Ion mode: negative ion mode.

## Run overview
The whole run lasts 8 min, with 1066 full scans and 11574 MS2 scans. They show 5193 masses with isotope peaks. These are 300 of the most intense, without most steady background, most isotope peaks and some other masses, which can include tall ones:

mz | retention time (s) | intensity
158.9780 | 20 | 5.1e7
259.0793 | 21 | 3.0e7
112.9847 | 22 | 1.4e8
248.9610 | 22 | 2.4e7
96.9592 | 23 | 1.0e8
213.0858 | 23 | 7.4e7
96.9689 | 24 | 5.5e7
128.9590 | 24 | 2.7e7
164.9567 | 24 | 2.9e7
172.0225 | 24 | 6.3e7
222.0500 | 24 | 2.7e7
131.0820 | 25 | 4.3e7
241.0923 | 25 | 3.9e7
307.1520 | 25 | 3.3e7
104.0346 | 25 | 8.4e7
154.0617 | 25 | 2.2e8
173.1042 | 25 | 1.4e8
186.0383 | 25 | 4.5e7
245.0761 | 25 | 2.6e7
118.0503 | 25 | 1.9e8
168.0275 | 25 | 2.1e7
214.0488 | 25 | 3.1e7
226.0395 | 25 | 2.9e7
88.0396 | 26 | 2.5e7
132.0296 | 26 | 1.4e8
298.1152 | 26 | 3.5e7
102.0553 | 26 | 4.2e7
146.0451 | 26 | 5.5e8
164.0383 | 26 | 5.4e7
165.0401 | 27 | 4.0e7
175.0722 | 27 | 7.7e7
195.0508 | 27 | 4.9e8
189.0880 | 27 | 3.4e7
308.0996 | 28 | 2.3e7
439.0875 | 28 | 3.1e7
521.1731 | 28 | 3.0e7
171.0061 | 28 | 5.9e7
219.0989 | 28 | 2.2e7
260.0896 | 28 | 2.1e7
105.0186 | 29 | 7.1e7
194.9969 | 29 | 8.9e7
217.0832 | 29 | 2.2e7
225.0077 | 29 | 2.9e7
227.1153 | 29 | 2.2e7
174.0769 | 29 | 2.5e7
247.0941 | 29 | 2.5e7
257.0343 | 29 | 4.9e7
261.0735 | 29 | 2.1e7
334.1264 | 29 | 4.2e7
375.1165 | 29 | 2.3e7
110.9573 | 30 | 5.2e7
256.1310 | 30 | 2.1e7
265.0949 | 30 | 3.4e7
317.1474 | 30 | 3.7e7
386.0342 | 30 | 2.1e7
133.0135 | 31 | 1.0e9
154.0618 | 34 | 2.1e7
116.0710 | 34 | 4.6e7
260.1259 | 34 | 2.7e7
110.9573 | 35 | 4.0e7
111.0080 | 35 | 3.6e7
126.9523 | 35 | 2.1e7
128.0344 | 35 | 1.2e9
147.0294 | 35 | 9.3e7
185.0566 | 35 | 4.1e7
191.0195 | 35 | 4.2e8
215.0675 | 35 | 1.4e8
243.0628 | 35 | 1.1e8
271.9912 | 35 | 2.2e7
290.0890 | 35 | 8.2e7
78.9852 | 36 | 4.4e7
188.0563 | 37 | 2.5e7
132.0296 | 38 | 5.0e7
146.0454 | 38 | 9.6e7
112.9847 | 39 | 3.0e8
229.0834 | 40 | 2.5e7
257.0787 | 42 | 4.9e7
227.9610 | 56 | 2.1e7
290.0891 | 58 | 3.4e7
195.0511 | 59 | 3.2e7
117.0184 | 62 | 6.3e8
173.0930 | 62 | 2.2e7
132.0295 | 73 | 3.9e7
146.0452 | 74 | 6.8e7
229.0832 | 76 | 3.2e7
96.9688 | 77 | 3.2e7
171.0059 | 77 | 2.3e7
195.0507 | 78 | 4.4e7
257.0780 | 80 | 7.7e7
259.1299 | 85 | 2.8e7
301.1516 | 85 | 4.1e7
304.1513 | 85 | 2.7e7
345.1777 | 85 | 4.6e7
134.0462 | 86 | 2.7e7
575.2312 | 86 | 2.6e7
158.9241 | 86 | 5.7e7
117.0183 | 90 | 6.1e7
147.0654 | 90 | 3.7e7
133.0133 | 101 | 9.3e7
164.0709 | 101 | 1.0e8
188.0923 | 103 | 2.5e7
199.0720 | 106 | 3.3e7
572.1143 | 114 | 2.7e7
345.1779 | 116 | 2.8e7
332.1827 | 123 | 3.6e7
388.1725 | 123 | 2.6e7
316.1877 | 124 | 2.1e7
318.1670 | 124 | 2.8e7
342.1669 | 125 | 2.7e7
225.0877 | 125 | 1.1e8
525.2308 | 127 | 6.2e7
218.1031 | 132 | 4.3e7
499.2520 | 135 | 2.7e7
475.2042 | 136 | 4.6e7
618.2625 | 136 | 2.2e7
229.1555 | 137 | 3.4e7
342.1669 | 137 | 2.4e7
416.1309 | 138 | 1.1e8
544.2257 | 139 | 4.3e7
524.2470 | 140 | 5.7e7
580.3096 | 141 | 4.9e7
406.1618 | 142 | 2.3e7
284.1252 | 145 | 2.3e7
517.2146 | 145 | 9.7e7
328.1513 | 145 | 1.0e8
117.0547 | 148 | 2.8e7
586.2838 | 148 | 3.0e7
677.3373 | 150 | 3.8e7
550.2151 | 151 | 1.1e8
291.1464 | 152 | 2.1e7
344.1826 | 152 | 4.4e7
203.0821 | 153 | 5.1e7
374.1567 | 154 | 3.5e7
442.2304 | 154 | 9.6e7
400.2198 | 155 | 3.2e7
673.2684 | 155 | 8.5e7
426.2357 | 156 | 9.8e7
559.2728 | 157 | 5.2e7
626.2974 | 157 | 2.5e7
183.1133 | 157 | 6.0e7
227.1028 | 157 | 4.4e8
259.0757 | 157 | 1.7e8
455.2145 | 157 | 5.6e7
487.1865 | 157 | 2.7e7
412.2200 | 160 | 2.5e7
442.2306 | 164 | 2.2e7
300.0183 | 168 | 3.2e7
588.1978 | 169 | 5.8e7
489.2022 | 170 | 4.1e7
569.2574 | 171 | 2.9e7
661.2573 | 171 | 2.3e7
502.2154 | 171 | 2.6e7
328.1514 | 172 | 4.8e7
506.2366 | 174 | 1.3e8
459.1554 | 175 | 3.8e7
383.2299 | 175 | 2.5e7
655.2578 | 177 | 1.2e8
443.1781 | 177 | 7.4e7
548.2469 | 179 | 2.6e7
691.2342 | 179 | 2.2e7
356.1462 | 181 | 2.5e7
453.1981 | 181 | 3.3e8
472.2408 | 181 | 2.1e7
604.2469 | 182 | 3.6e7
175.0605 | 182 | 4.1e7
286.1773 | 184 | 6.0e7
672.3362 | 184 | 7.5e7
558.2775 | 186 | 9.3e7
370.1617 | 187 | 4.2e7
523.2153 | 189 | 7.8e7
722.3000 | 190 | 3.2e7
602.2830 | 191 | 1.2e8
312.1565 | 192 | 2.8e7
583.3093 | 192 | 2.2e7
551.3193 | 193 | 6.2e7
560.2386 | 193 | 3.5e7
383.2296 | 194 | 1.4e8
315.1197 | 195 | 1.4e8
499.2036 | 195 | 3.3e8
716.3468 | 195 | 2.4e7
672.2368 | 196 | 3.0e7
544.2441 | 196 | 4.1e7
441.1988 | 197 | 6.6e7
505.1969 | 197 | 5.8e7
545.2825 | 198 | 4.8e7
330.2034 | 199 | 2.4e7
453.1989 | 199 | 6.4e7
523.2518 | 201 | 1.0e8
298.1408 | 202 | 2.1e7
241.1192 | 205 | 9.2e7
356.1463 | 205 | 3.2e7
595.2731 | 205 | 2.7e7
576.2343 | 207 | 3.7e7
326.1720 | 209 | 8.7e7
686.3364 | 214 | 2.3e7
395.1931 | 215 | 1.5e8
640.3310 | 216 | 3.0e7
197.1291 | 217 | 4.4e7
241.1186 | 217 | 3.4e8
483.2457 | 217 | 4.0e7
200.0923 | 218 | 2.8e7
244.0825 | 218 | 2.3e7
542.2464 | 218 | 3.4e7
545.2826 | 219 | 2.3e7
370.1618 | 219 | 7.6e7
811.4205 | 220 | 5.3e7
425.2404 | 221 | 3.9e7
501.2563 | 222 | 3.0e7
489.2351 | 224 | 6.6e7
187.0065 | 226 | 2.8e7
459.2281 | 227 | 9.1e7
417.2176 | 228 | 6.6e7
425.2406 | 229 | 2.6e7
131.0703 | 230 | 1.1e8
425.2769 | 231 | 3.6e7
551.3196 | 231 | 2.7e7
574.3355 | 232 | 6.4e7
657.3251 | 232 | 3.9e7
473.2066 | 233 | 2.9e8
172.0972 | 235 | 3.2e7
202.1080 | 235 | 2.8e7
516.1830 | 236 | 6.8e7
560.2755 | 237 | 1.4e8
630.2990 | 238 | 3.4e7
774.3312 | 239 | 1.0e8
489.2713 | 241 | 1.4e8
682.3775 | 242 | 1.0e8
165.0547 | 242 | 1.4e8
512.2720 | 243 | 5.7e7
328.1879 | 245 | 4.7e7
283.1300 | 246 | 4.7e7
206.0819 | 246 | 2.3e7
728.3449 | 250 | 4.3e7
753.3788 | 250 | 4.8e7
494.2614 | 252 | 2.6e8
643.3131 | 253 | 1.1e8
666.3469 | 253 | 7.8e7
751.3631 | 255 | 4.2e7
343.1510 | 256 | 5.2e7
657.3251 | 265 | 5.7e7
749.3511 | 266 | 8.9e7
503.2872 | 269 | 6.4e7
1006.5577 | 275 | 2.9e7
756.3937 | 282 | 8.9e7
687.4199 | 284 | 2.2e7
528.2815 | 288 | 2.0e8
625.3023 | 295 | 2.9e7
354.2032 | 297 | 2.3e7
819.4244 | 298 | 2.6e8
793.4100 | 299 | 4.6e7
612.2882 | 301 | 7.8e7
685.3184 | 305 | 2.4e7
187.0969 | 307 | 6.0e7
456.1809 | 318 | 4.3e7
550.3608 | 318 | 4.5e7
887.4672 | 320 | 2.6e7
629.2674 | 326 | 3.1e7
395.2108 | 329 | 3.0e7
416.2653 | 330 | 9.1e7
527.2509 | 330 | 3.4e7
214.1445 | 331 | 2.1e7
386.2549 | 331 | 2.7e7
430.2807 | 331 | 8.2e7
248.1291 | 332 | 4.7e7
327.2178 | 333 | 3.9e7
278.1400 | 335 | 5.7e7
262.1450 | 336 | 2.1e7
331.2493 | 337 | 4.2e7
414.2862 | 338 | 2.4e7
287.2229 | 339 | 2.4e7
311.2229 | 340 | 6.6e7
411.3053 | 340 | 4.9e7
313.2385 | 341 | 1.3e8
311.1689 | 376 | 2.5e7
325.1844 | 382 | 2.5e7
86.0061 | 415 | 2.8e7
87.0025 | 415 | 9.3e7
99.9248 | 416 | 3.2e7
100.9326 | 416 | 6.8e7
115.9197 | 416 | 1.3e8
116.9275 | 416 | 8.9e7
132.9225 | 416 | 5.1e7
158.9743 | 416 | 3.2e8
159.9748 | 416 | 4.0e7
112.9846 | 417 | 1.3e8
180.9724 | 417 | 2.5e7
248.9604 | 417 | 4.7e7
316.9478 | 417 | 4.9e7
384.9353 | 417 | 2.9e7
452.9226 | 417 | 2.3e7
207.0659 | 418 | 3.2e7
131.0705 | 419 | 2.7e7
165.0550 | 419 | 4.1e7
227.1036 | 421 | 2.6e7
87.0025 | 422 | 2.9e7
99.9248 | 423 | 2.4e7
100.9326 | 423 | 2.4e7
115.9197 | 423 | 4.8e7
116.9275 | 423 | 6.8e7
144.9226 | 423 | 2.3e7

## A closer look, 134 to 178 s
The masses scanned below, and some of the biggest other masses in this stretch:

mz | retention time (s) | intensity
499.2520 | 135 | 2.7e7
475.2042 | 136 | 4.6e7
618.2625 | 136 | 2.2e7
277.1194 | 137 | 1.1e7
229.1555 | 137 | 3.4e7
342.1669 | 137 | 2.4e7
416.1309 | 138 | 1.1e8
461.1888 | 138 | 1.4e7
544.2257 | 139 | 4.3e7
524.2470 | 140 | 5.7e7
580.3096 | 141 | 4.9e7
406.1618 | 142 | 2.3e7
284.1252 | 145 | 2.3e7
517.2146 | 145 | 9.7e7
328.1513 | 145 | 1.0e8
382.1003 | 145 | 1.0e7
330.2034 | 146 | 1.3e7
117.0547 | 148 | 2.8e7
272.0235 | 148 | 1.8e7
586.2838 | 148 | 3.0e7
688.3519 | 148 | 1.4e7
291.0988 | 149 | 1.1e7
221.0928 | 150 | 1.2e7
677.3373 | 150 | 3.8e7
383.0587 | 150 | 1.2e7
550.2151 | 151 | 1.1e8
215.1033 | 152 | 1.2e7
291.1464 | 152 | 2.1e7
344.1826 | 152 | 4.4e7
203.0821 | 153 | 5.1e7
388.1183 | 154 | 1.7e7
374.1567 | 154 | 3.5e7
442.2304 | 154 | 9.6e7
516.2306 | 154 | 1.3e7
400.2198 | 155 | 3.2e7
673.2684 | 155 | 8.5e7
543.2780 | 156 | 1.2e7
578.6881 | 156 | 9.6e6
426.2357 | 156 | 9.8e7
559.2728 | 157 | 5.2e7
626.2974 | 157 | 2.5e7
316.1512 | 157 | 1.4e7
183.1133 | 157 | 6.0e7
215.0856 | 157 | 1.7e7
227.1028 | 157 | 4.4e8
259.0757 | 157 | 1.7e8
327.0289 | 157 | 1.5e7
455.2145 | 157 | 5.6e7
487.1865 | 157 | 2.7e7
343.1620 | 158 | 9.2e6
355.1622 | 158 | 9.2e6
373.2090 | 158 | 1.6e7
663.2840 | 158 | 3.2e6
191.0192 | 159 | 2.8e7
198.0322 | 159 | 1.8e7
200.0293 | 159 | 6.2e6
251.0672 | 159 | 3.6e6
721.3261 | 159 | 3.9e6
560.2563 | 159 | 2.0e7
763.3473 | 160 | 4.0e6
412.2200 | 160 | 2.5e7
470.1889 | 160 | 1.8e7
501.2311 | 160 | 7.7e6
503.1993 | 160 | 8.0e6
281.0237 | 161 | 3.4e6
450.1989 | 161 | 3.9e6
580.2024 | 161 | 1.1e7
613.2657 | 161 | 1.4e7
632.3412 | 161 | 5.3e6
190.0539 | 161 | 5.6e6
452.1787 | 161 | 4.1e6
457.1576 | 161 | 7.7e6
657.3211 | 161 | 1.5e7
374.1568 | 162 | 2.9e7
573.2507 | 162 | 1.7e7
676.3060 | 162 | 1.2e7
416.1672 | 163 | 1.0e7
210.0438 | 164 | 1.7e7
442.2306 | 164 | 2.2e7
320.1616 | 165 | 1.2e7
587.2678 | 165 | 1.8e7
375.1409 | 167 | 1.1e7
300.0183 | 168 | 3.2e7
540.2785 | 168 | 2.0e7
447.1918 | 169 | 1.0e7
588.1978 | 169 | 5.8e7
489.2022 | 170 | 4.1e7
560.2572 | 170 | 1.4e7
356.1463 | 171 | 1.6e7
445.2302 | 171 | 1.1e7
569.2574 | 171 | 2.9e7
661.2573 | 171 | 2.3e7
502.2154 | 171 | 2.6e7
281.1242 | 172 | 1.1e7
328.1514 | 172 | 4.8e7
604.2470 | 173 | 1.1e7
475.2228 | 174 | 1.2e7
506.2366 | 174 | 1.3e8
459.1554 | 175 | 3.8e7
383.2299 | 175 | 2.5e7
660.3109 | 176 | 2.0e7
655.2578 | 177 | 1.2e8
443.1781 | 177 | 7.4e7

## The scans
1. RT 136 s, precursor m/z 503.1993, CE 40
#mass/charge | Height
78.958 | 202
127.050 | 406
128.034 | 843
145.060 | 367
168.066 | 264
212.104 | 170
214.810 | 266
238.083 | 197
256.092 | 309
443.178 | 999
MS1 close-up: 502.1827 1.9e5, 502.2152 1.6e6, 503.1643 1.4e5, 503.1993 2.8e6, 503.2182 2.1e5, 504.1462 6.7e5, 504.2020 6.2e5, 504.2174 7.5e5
Fragments with one fitting formula: 145.060 C5H9N2O3-, 128.034 C5H6NO3-. Candidate ion formulas, none certain: C20H31N4O11- 0.20. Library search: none.

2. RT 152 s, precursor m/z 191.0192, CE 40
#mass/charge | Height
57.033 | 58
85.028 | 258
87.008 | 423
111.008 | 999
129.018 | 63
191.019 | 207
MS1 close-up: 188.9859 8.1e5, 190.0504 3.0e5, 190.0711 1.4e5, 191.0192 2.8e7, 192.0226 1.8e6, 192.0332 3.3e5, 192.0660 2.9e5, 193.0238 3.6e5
Putatively Citric acid (C6H8O7, [M-H]-): O=C(O)CC(O)(CC(=O)O)C(=O)O Stereochemistry is not determined. (Carboxylic acids and derivatives).
Assigned peaks: 191.019 C6H7O7- (precursor); 129.018 C5H5O4- (loss of CH2O3); 111.008 C5H3O3- (loss of CH4O4); 87.008 C3H3O3-; 85.028 C4H5O2-; 57.033 C3H5O-

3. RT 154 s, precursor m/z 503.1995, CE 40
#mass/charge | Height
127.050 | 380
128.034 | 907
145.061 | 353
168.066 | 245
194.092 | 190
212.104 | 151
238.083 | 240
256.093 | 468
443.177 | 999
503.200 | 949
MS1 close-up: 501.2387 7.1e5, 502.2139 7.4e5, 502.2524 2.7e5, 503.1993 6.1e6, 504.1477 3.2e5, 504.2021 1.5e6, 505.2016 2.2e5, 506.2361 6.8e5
Losses from the precursor: C2H4O2 to 443.177. Fragments with one fitting formula: 128.034 C5H6NO3-. No formula scored well. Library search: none.

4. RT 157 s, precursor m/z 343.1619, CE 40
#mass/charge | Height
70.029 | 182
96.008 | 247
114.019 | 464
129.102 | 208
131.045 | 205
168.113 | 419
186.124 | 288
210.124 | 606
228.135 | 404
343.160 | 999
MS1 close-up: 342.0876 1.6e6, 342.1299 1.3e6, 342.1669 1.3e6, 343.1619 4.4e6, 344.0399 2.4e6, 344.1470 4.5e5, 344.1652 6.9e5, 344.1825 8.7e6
Likely formula C14H24N4O6 ([M-H]-, ion C14H23N4O6-).
Assigned peaks: 343.160 C14H23N4O6- (precursor); 210.124 C10H16N3O2-; 186.124 C8H16N3O2-; 168.113 C8H14N3O-; 131.045 C4H7N2O3-; 129.102 C6H13N2O-; 114.019 C4H4NO3-; 96.008 C4H2NO2-; 70.029 C3H4NO-

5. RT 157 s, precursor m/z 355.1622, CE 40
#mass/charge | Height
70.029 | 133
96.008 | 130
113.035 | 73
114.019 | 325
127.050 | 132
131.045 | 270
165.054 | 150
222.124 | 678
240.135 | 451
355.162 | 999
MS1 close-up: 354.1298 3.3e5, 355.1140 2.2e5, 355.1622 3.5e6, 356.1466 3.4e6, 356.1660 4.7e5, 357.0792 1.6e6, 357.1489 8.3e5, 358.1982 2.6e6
The ion is C15H23N4O6-. May be an in-source fragment.
Assigned peaks: 355.162 C15H23N4O6- (precursor); 165.054 C9H9O3-; 131.045 C4H7N2O3-; 127.050 C5H7N2O2-; 114.019 C4H4NO3-; 113.035 C4H5N2O2-; 96.008 C4H2NO2-; 70.029 C3H4NO-

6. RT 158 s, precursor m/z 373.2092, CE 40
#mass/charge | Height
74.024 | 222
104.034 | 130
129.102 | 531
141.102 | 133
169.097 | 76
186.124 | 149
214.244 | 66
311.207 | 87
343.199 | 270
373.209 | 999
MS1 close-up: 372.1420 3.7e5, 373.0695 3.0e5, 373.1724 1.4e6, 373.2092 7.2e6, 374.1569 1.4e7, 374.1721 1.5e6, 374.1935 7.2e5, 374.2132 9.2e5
Likely formula C16H30N4O6 ([M-H]-, ion C16H29N4O6-).
Assigned peaks: 373.209 C16H29N4O6- (precursor); 311.207 C15H27N4O3- (loss of CH2O3); 186.124 C8H16N3O2-; 169.097 C8H13N2O2-; 141.102 C7H13N2O-; 129.102 C6H13N2O-; 104.034 C3H6NO3-; 74.024 C2H4NO2-

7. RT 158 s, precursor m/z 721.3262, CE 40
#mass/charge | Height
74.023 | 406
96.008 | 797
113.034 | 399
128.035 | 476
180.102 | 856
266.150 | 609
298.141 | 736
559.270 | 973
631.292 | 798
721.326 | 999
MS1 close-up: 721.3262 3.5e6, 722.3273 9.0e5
Losses from the precursor: C6H10O5 to 559.270. Fragments with one fitting formula: 128.035 C5H6NO3-, 74.023 C2H4NO2-. No formula scored well. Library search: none.

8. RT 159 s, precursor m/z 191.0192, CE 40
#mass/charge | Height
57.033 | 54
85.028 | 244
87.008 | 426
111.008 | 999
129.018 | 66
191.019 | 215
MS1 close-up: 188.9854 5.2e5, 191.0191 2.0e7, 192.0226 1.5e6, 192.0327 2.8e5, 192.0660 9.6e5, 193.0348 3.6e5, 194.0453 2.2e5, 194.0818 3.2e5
Citric acid, C6H8O7, [M-H]-, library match (level 2). SMILES O=C(O)CC(O)(CC(=O)O)C(=O)O A positional isomer or stereoisomer could give the same spectrum. Compound class: Carboxylic acids and derivatives.
Assigned peaks: 191.019 C6H7O7- (precursor); 129.018 C5H5O4- (loss of CH2O3); 111.008 C5H3O3- (loss of CH4O4); 87.008 C3H3O3-; 85.028 C4H5O2-; 57.033 C3H5O-

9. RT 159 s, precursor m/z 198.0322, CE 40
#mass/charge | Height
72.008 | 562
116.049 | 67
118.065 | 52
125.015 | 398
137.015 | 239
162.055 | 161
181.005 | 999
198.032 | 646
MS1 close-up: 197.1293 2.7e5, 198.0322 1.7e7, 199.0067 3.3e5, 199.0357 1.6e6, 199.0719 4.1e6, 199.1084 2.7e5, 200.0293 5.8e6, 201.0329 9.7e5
The ion is C9H9ClNO2-. Likely class: Carboxylic acids and derivatives.
Assigned peaks: 198.032 C9H9ClNO2- (precursor); 181.005 C9H6ClO2- (loss of NH3); 162.055 C9H8NO2- (loss of HCl); 137.015 C8H6Cl- (loss of CH3NO2); 125.015 C7H6Cl- (loss of C2H3NO2); 118.065 C8H8N- (loss of CHClO2); 116.049 C8H6N- (loss of CH3ClO2); 72.008 C2H2NO2-

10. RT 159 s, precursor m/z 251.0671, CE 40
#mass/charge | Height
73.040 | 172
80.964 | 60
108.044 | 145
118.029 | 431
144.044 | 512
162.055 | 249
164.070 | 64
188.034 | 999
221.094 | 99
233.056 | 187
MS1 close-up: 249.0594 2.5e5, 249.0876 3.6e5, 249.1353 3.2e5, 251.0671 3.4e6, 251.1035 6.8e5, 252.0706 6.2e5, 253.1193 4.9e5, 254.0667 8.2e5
Best ion formula, uncertain: C11H11N2O5-.
Assigned peaks: 233.056 C11H9N2O4- (loss of H2O); 188.034 C10H6NO3- (loss of CH5NO2); 164.070 C9H10NO2- (loss of C2HNO3); 162.055 C9H8NO2- (loss of C2H3NO3); 144.044 C9H6NO-; 118.029 C7H4NO-; 108.044 C6H6NO-; 73.040 C2H5N2O-
Chance of each structure for C11H12N2O5 [M-H]-: 5-Hydroxy-N-formylkynurenine, NC(CC(=O)c1cc(O)ccc1NC=O)C(=O)O 0.34; 4-(2-amino-5-hydroxyphenyl)-2-formamido-4-oxobutanoic acid, Nc1ccc(O)cc1C(=O)CC(NC=O)C(=O)O 0.12; O=C1NC(=O)C(c2cc(CO)c(O)c(CO)c2)N1 0.04; something else 0.50

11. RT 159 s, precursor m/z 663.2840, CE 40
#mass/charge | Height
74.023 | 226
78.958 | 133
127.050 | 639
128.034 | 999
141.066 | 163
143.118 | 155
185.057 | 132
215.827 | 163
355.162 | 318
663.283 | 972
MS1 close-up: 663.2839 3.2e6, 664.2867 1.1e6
Fragments with one fitting formula: 128.034 C5H6NO3-, 74.023 C2H4NO2-. No formula scored well. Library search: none.

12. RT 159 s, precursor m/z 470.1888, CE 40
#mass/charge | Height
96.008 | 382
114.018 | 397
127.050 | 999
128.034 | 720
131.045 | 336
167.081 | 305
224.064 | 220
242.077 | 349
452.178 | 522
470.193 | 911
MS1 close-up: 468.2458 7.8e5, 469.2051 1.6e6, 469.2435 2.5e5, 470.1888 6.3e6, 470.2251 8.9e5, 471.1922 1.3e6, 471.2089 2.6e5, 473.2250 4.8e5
Fragments with one fitting formula: 128.034 C5H6NO3-, 114.018 C4H4NO3-. No formula scored well. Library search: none.

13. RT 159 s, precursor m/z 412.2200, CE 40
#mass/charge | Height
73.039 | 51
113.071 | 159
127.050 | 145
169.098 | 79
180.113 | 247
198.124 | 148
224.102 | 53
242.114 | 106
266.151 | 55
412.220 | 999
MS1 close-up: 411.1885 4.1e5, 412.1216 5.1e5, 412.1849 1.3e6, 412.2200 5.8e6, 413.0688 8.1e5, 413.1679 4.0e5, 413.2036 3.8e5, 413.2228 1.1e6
Likely formula C18H31N5O6 ([M-H]-, ion C18H30N5O6-). Likely class: Polypeptides.
Assigned peaks: 412.220 C18H30N5O6- (precursor); 224.102 C10H14N3O3-; 198.124 C9H16N3O2-; 180.113 C9H14N3O-; 169.098 C8H13N2O2-; 127.050 C5H7N2O2-; 113.071 C5H9N2O-; 73.039 C2H5N2O-

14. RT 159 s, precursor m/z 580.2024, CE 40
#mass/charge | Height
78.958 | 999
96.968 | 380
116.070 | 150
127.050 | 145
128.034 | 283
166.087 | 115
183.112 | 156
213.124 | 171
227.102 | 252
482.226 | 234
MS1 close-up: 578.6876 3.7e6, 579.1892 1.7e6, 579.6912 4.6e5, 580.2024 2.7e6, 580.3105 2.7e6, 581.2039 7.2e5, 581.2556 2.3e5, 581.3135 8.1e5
Fragments with one fitting formula: 128.034 C5H6NO3-, 116.070 C5H10NO2-. No formula scored well. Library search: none. The spectrum may be mixed.

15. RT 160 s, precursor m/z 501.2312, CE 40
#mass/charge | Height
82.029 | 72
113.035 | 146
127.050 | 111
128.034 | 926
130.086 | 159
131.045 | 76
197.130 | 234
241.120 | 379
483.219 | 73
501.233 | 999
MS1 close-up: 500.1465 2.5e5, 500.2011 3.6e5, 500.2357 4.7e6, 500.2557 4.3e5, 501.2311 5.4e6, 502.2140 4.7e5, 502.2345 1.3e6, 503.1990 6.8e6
Fragments with one fitting formula: 128.034 C5H6NO3-, 82.029 C4H4NO-. Candidate ion formulas, none certain: C25H33N4O7- 0.19. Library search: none.

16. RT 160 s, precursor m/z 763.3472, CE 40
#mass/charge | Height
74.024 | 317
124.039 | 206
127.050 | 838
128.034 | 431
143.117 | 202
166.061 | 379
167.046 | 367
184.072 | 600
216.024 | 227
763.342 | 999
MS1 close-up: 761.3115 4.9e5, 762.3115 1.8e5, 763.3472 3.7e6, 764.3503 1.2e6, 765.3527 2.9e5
Fragments with one fitting formula: 74.024 C2H4NO2-. No formula scored well. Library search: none.

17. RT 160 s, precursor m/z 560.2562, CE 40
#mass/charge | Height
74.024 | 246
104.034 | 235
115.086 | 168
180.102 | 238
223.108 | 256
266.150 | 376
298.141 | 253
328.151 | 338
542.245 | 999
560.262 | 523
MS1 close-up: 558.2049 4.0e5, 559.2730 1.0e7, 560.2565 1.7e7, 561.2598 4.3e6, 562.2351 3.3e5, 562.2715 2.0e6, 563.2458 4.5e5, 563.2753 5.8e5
Fragments with one fitting formula: 115.086 C5H11N2O-, 104.034 C3H6NO3-, 74.024 C2H4NO2-. Candidate ion formulas, none certain: C23H38N5O11- 0.13. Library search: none.

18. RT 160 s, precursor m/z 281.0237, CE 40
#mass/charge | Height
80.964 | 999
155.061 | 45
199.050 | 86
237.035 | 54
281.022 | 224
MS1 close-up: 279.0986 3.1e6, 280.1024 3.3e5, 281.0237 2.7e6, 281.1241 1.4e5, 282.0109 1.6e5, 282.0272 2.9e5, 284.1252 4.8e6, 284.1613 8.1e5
Candidate ion formulas, none certain: C11H9N2O5S- 0.77; C9H14O6PS- 0.09. The first would be C11H10N2O5S as [M-H]-. Under C11H9N2O5S-: fragment formulas: 199.050 C11H7N2O2-, 155.061 C10H7N2-, 80.964 HO3S-. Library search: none.

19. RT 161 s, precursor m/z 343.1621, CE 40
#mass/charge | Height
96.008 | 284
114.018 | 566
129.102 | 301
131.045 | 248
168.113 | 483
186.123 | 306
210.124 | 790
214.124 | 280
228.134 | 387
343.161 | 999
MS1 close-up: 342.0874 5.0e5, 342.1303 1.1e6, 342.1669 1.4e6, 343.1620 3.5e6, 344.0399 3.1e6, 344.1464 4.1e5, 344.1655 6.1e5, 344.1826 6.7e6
Likely formula C14H24N4O6 ([M-H]-, ion C14H23N4O6-).
Assigned peaks: 343.161 C14H23N4O6- (precursor); 228.134 C10H18N3O3-; 210.124 C10H16N3O2-; 186.123 C8H16N3O2-; 168.113 C8H14N3O-; 131.045 C4H7N2O3-; 129.102 C6H13N2O-; 114.018 C4H4NO3-; 96.008 C4H2NO2-

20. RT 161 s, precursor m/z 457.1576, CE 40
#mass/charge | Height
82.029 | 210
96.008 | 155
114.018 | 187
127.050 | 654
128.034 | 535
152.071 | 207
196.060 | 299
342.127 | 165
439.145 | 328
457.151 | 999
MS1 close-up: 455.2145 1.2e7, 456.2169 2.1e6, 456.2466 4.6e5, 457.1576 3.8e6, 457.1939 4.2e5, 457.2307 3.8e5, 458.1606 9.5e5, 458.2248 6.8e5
Likely formula C14H24N4O6 ([M+CF3COO]-, ion C16H24F3N4O8-). Another ion of the same compound would help confirm this.
Assigned peaks: 457.151 C16H24F3N4O8- (precursor); 114.018 C4H4NO3-; 96.008 C4H2NO2-; 82.029 C4H4NO-

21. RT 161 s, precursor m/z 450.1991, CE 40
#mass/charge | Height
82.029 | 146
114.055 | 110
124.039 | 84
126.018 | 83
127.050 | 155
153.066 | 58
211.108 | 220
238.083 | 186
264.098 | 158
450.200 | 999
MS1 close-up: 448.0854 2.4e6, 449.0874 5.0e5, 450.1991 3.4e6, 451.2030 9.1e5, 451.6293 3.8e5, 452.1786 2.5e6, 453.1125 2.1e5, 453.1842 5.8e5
Fragments with one fitting formula: 114.055 C5H8NO2-. No formula scored well. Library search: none.

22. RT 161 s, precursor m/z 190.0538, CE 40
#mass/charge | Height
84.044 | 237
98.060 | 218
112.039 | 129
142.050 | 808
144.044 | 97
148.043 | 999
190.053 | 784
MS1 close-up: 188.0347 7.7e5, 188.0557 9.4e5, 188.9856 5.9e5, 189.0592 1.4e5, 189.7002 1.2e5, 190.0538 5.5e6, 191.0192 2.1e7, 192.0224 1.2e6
Neutral formula C7H13NO3S ([M-H]-); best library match N-acetyl-dl-methionine, SMILES CSCCC(N=C(C)O)C(=O)O. Belongs to Organic acids and derivatives > Carboxylic acids and derivatives.
Assigned peaks: 190.053 C7H12NO3S- (precursor); 148.043 C5H10NO2S- (loss of C2H2O); 142.050 C6H8NO3- (loss of CH4S); 112.039 C5H6NO2- (loss of C2H6OS); 98.060 C5H8NO- (loss of C2H4O2S); 84.044 C4H6NO-

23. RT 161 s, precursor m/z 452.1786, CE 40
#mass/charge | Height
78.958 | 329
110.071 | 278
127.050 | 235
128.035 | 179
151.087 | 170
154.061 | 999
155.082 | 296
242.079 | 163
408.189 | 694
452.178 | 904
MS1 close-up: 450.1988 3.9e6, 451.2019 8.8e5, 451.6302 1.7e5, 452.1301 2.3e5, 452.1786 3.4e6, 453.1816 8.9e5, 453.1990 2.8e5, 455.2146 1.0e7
Losses from the precursor: CO2 to 408.189. Candidate ion formulas, none certain: C17H31N3O9P- 0.20. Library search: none.

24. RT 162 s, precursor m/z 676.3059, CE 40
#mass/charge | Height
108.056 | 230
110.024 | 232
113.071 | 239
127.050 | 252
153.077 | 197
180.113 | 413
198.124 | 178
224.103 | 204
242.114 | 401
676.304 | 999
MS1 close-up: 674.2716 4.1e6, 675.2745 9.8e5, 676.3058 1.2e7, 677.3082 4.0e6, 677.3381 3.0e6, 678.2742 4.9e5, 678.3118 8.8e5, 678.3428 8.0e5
Fragments with one fitting formula: 113.071 C5H9N2O-, 110.024 C5H4NO2-. No formula scored well. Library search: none.

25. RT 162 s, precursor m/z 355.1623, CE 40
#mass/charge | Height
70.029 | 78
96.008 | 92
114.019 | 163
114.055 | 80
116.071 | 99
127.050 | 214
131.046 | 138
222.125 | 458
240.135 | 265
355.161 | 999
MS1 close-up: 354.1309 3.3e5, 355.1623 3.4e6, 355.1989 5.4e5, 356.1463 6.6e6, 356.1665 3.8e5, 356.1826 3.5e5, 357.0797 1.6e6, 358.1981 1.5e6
The ion is C15H23N4O6-. May be an in-source fragment.
Assigned peaks: 355.161 C15H23N4O6- (precursor); 131.046 C4H7N2O3-; 127.050 C5H7N2O2-; 116.071 C5H10NO2-; 114.055 C5H8NO2-; 114.019 C4H4NO3-; 96.008 C4H2NO2-; 70.029 C3H4NO-

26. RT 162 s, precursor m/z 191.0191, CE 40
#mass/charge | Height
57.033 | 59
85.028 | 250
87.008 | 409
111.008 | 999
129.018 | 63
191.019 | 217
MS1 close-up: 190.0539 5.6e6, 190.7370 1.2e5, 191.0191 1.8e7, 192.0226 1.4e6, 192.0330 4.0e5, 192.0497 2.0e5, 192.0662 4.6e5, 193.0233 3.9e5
Neutral formula C6H8O7 ([M-H]-); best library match Citric acid, SMILES O=C(O)C(O)(CC(=O)O)CC(=O)O. Belongs to Organic acids and derivatives > Carboxylic acids and derivatives.
Assigned peaks: 191.019 C6H7O7- (precursor); 129.018 C5H5O4- (loss of CH2O3); 111.008 C5H3O3- (loss of CH4O4); 87.008 C3H3O3-; 85.028 C4H5O2-; 57.033 C3H5O-

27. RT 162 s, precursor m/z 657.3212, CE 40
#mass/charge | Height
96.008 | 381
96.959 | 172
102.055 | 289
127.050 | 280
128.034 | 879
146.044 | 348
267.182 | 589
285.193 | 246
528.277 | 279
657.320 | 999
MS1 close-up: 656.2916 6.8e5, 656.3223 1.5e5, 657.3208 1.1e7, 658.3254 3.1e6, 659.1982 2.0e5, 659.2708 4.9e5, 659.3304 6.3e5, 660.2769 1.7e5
Best ion formula, uncertain: C32H45N6O9-. The call may need more than this one scan.
Assigned peaks: 657.320 C32H45N6O9- (precursor); 528.277 C27H38N5O6-; 146.044 C5H8NO4-; 128.034 C5H6NO3-; 127.050 C5H7N2O2-; 102.055 C4H8NO2-; 96.008 C4H2NO2-

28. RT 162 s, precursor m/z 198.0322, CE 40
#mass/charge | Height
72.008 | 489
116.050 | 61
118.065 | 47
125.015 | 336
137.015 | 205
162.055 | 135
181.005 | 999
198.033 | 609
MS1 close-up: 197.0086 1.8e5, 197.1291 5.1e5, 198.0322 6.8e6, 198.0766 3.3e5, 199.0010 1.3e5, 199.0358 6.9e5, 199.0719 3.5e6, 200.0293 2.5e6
The ion is C9H9ClNO2-. Likely class: Carboxylic acids and derivatives.
Assigned peaks: 198.033 C9H9ClNO2- (precursor); 181.005 C9H6ClO2- (loss of NH3); 162.055 C9H8NO2- (loss of HCl); 137.015 C8H6Cl- (loss of CH3NO2); 125.015 C7H6Cl- (loss of C2H3NO2); 118.065 C8H8N- (loss of CHClO2); 116.050 C8H6N- (loss of CH3ClO2); 72.008 C2H2NO2-

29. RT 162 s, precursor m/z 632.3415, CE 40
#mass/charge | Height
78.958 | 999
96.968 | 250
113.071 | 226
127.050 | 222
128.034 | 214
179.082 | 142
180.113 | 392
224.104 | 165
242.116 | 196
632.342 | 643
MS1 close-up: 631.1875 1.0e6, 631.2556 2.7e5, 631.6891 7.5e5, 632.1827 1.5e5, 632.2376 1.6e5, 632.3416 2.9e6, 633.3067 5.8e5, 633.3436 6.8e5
Fragments with one fitting formula: 113.071 C5H9N2O-. No formula scored well. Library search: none.

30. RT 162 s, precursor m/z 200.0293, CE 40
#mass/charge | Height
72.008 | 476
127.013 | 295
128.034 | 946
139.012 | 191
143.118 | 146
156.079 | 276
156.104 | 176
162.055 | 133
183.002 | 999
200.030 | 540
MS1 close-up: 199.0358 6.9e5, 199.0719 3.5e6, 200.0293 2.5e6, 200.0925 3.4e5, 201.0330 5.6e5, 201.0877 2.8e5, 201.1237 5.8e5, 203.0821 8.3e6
The ion is C9H9ClNO2-. What was isolated is the M+2 isotope of that ion.

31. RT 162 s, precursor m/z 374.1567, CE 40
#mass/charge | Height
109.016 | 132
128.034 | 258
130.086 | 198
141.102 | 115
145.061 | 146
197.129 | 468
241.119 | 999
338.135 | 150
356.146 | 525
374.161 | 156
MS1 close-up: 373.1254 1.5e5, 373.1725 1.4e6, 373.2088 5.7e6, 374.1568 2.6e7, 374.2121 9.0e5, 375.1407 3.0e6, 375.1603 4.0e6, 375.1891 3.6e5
The ion is C15H24N3O8-. Likely class: Polypeptides.
Assigned peaks: 356.146 C15H22N3O7- (loss of H2O); 338.135 C15H20N3O6- (loss of 2 H2O); 241.119 C11H17N2O4-; 197.129 C10H17N2O2-; 145.061 C5H9N2O3-; 141.102 C7H13N2O-; 130.086 C6H12NO2-; 128.034 C5H6NO3-

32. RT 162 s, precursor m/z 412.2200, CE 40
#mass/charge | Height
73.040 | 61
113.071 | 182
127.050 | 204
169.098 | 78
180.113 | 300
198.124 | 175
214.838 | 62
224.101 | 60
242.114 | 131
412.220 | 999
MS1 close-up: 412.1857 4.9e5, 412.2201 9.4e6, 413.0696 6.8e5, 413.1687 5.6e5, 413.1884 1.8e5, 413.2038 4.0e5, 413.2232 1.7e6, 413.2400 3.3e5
Likely formula C18H31N5O6 ([M-H]-, ion C18H30N5O6-). Likely class: Polypeptides.
Assigned peaks: 412.220 C18H30N5O6- (precursor); 242.114 C10H16N3O4-; 224.101 C10H14N3O3-; 198.124 C9H16N3O2-; 180.113 C9H14N3O-; 127.050 C5H7N2O2-; 113.071 C5H9N2O-; 73.040 C2H5N2O-

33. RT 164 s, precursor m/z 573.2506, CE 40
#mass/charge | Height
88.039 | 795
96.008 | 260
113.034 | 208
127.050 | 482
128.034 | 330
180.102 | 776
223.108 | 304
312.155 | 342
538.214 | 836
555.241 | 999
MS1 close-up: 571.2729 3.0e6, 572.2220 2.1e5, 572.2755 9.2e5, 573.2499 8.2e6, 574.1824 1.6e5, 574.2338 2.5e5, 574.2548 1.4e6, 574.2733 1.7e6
Fragments with one fitting formula: 128.034 C5H6NO3-, 113.034 C4H5N2O2-, 96.008 C4H2NO2-, 88.039 C3H6NO2-. Candidate ion formulas, none certain: C23H37N6O11- 0.19. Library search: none.

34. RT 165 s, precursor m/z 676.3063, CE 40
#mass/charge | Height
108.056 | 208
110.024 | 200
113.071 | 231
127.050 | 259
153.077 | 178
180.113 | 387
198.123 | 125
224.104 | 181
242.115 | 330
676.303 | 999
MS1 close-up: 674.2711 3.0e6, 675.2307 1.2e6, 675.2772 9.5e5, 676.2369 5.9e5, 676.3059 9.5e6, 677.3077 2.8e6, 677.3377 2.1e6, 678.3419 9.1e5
Fragments with one fitting formula: 113.071 C5H9N2O-, 110.024 C5H4NO2-. No formula scored well. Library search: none.

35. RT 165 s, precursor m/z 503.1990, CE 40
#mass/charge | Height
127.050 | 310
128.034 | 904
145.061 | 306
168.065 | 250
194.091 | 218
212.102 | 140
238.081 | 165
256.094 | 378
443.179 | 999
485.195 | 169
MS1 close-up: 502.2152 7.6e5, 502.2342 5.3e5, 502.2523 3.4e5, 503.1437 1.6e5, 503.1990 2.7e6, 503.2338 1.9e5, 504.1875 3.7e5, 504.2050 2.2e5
Fragments with one fitting formula: 128.034 C5H6NO3-. No formula scored well. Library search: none.

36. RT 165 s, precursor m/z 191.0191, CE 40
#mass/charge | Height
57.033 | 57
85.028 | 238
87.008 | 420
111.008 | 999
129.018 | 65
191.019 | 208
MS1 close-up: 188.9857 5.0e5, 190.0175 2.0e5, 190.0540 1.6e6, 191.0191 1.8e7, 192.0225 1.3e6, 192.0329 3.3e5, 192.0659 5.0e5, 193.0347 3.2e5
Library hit: Citric acid; C6H8O7; [M-H]-; O=C(O)C(O)(CC(=O)O)CC(=O)O. Compound class: Carboxylic acids and derivatives.
Assigned peaks: 191.019 C6H7O7- (precursor); 129.018 C5H5O4- (loss of CH2O3); 111.008 C5H3O3- (loss of CH4O4); 87.008 C3H3O3-; 85.028 C4H5O2-; 57.033 C3H5O-

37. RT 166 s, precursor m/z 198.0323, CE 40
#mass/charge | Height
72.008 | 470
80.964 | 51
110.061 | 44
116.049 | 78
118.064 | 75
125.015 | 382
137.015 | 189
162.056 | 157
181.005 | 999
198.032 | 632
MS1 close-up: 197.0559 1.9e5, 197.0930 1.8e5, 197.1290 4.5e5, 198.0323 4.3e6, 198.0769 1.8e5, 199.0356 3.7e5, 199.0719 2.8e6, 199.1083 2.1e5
The ion is C9H9ClNO2-. Likely class: Carboxylic acids and derivatives.
Assigned peaks: 198.032 C9H9ClNO2- (precursor); 181.005 C9H6ClO2- (loss of NH3); 162.056 C9H8NO2- (loss of HCl); 137.015 C8H6Cl- (loss of CH3NO2); 125.015 C7H6Cl- (loss of C2H3NO2); 118.064 C8H8N- (loss of CHClO2); 116.049 C8H6N- (loss of CH3ClO2); 110.061 C6H8NO- (loss of C3HClO); 72.008 C2H2NO2-

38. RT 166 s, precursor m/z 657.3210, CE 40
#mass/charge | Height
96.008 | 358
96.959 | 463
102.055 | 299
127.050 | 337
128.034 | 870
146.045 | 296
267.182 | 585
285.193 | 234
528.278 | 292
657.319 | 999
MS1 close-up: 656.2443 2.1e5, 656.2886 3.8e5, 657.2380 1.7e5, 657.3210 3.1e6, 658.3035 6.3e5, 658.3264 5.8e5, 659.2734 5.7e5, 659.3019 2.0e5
Best ion formula, uncertain: C32H45N6O9-. The call may need more than this one scan.
Assigned peaks: 657.319 C32H45N6O9- (precursor); 528.278 C27H38N5O6-; 128.034 C5H6NO3-; 127.050 C5H7N2O2-; 102.055 C4H8NO2-; 96.008 C4H2NO2-

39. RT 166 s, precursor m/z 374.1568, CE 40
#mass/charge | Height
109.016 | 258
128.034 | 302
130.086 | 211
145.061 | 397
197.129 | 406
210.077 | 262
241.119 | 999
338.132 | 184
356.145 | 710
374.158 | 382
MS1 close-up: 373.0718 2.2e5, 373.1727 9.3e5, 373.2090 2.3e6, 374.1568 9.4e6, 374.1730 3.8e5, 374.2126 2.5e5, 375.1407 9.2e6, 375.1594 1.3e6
The ion is C15H24N3O8-. Likely class: Polypeptides.
Assigned peaks: 356.145 C15H22N3O7- (loss of H2O); 338.132 C15H20N3O6- (loss of 2 H2O); 241.119 C11H17N2O4-; 210.077 C10H12NO4-; 197.129 C10H17N2O2-; 145.061 C5H9N2O3-; 130.086 C6H12NO2-; 128.034 C5H6NO3-

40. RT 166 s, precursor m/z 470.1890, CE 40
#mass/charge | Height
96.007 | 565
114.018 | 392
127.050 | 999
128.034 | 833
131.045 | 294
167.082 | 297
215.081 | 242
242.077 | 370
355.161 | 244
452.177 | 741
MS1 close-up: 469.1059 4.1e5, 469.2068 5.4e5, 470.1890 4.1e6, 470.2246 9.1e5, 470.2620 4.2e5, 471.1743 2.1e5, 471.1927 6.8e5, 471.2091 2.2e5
Losses from the precursor: H2O to 452.177. Fragments with one fitting formula: 128.034 C5H6NO3-, 114.018 C4H4NO3-. Candidate ion formulas, none certain: C24H28N3O7- 0.10. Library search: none.

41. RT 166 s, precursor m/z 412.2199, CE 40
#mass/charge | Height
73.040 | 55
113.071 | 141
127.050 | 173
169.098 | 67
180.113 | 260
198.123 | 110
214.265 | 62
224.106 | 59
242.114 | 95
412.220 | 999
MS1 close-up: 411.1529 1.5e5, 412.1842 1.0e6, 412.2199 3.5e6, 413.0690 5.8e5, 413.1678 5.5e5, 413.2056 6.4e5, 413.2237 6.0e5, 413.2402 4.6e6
Likely formula C18H31N5O6 ([M-H]-, ion C18H30N5O6-). Likely class: Polypeptides.
Assigned peaks: 412.220 C18H30N5O6- (precursor); 224.106 C15H14NO-; 198.123 C9H16N3O2-; 180.113 C9H14N3O-; 169.098 C8H13N2O2-; 127.050 C5H7N2O2-; 113.071 C5H9N2O-; 73.040 C2H5N2O-

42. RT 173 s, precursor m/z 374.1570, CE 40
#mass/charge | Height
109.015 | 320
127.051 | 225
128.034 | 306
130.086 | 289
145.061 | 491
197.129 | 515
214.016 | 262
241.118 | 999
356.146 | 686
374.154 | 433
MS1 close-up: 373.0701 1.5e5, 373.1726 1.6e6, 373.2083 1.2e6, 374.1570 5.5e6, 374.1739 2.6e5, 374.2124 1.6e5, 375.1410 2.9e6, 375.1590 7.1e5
The ion is C15H24N3O8-. Likely class: Polypeptides.
Assigned peaks: 374.154 C15H24N3O8- (precursor); 356.146 C15H22N3O7- (loss of H2O); 241.118 C11H17N2O4-; 197.129 C10H17N2O2-; 145.061 C5H9N2O3-; 130.086 C6H12NO2-; 128.034 C5H6NO3-; 127.051 C5H7N2O2-

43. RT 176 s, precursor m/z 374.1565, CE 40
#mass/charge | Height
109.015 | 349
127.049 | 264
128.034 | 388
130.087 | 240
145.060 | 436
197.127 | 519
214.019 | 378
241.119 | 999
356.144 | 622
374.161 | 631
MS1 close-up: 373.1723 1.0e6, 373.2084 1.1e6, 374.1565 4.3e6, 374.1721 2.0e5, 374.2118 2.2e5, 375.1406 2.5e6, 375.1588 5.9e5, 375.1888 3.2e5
Losses from the precursor: H2O to 356.144. Candidate ion formulas, none certain: C15H24N3O8- 0.75. Under C15H24N3O8-: fragments: 356.144 C15H22N3O7-, 241.119 C11H17N2O4-, 197.127 C10H17N2O2-, 145.060 C5H9N2O3-, 130.087 C6H12NO2-, 128.034 C5H6NO3-, 127.049 C5H7N2O2-. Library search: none.

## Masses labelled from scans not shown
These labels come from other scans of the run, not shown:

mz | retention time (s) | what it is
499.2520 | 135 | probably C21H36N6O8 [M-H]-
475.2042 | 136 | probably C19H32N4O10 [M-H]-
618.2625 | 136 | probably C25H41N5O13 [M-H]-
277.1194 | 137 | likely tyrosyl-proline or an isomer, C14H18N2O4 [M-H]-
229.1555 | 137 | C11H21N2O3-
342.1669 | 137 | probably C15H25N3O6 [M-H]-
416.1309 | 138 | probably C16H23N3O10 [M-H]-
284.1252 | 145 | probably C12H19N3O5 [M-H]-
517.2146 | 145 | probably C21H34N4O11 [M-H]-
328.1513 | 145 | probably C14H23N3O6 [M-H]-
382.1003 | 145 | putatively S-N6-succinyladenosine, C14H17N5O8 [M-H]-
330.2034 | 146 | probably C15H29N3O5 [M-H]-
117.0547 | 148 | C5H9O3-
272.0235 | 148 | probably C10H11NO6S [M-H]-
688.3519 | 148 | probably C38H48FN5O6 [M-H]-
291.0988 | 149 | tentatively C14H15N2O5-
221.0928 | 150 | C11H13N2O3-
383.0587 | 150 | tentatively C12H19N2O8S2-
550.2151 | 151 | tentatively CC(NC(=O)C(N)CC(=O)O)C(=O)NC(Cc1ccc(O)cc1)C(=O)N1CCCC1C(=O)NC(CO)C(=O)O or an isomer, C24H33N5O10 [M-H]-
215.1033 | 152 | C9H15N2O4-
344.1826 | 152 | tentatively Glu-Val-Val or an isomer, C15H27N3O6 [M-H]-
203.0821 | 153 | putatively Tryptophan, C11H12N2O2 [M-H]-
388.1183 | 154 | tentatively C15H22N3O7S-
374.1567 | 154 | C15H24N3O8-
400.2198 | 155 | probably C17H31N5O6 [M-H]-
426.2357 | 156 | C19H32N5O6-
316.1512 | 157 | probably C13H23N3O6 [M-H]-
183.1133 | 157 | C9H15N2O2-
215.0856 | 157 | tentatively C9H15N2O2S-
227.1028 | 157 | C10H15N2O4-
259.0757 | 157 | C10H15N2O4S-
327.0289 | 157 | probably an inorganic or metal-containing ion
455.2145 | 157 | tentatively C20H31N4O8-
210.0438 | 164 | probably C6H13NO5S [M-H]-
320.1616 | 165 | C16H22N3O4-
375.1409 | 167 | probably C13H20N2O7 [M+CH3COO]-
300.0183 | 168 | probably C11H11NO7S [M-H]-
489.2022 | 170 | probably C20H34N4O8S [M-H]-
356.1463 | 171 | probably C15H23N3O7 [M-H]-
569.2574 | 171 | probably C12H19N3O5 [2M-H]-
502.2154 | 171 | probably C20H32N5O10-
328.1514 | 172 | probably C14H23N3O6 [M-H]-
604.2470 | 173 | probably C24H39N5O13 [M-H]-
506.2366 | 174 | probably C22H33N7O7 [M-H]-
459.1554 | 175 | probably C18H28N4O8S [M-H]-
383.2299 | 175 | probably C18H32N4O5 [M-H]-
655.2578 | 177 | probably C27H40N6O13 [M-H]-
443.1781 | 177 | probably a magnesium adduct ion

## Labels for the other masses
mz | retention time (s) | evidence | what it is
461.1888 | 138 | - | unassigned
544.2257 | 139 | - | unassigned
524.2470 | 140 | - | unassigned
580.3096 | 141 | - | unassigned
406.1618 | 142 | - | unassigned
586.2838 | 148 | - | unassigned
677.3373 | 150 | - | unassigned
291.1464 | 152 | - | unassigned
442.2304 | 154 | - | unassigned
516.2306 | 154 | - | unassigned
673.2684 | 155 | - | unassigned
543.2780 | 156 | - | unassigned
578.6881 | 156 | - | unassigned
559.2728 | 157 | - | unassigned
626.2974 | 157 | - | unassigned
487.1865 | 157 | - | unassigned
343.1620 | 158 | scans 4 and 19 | probably C14H24N4O6 [M-H]-
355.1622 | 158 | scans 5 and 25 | C15H23N4O6-
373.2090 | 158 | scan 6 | probably C16H30N4O6 [M-H]-
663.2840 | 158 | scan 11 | unassigned
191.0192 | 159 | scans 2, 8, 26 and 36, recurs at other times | putatively Citric acid, C6H8O7 [M-H]- (perhaps background, or a peak's tail)
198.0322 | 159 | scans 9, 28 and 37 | C9H9ClNO2-
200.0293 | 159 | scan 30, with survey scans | probably an isotope peak of 198.0322
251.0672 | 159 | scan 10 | tentatively C11H11N2O5-
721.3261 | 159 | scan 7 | unassigned
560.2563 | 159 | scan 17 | unassigned
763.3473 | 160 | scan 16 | unassigned
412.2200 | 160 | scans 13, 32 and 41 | probably C18H31N5O6 [M-H]-
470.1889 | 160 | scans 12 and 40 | unassigned
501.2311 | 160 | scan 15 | unassigned
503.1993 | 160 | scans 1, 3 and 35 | unassigned
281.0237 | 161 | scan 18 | unassigned
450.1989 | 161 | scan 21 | unassigned
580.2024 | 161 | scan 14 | unassigned
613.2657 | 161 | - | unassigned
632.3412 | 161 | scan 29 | unassigned
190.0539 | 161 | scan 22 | putatively N-acetyl-dl-methionine, C7H13NO3S [M-H]-
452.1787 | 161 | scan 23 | unassigned
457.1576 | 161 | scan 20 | probably C14H24N4O6 [M+CF3COO]-
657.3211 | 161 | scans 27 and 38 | tentatively C32H45N6O9-
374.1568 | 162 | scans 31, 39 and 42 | C15H24N3O8-
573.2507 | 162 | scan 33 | unassigned
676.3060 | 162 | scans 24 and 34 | unassigned
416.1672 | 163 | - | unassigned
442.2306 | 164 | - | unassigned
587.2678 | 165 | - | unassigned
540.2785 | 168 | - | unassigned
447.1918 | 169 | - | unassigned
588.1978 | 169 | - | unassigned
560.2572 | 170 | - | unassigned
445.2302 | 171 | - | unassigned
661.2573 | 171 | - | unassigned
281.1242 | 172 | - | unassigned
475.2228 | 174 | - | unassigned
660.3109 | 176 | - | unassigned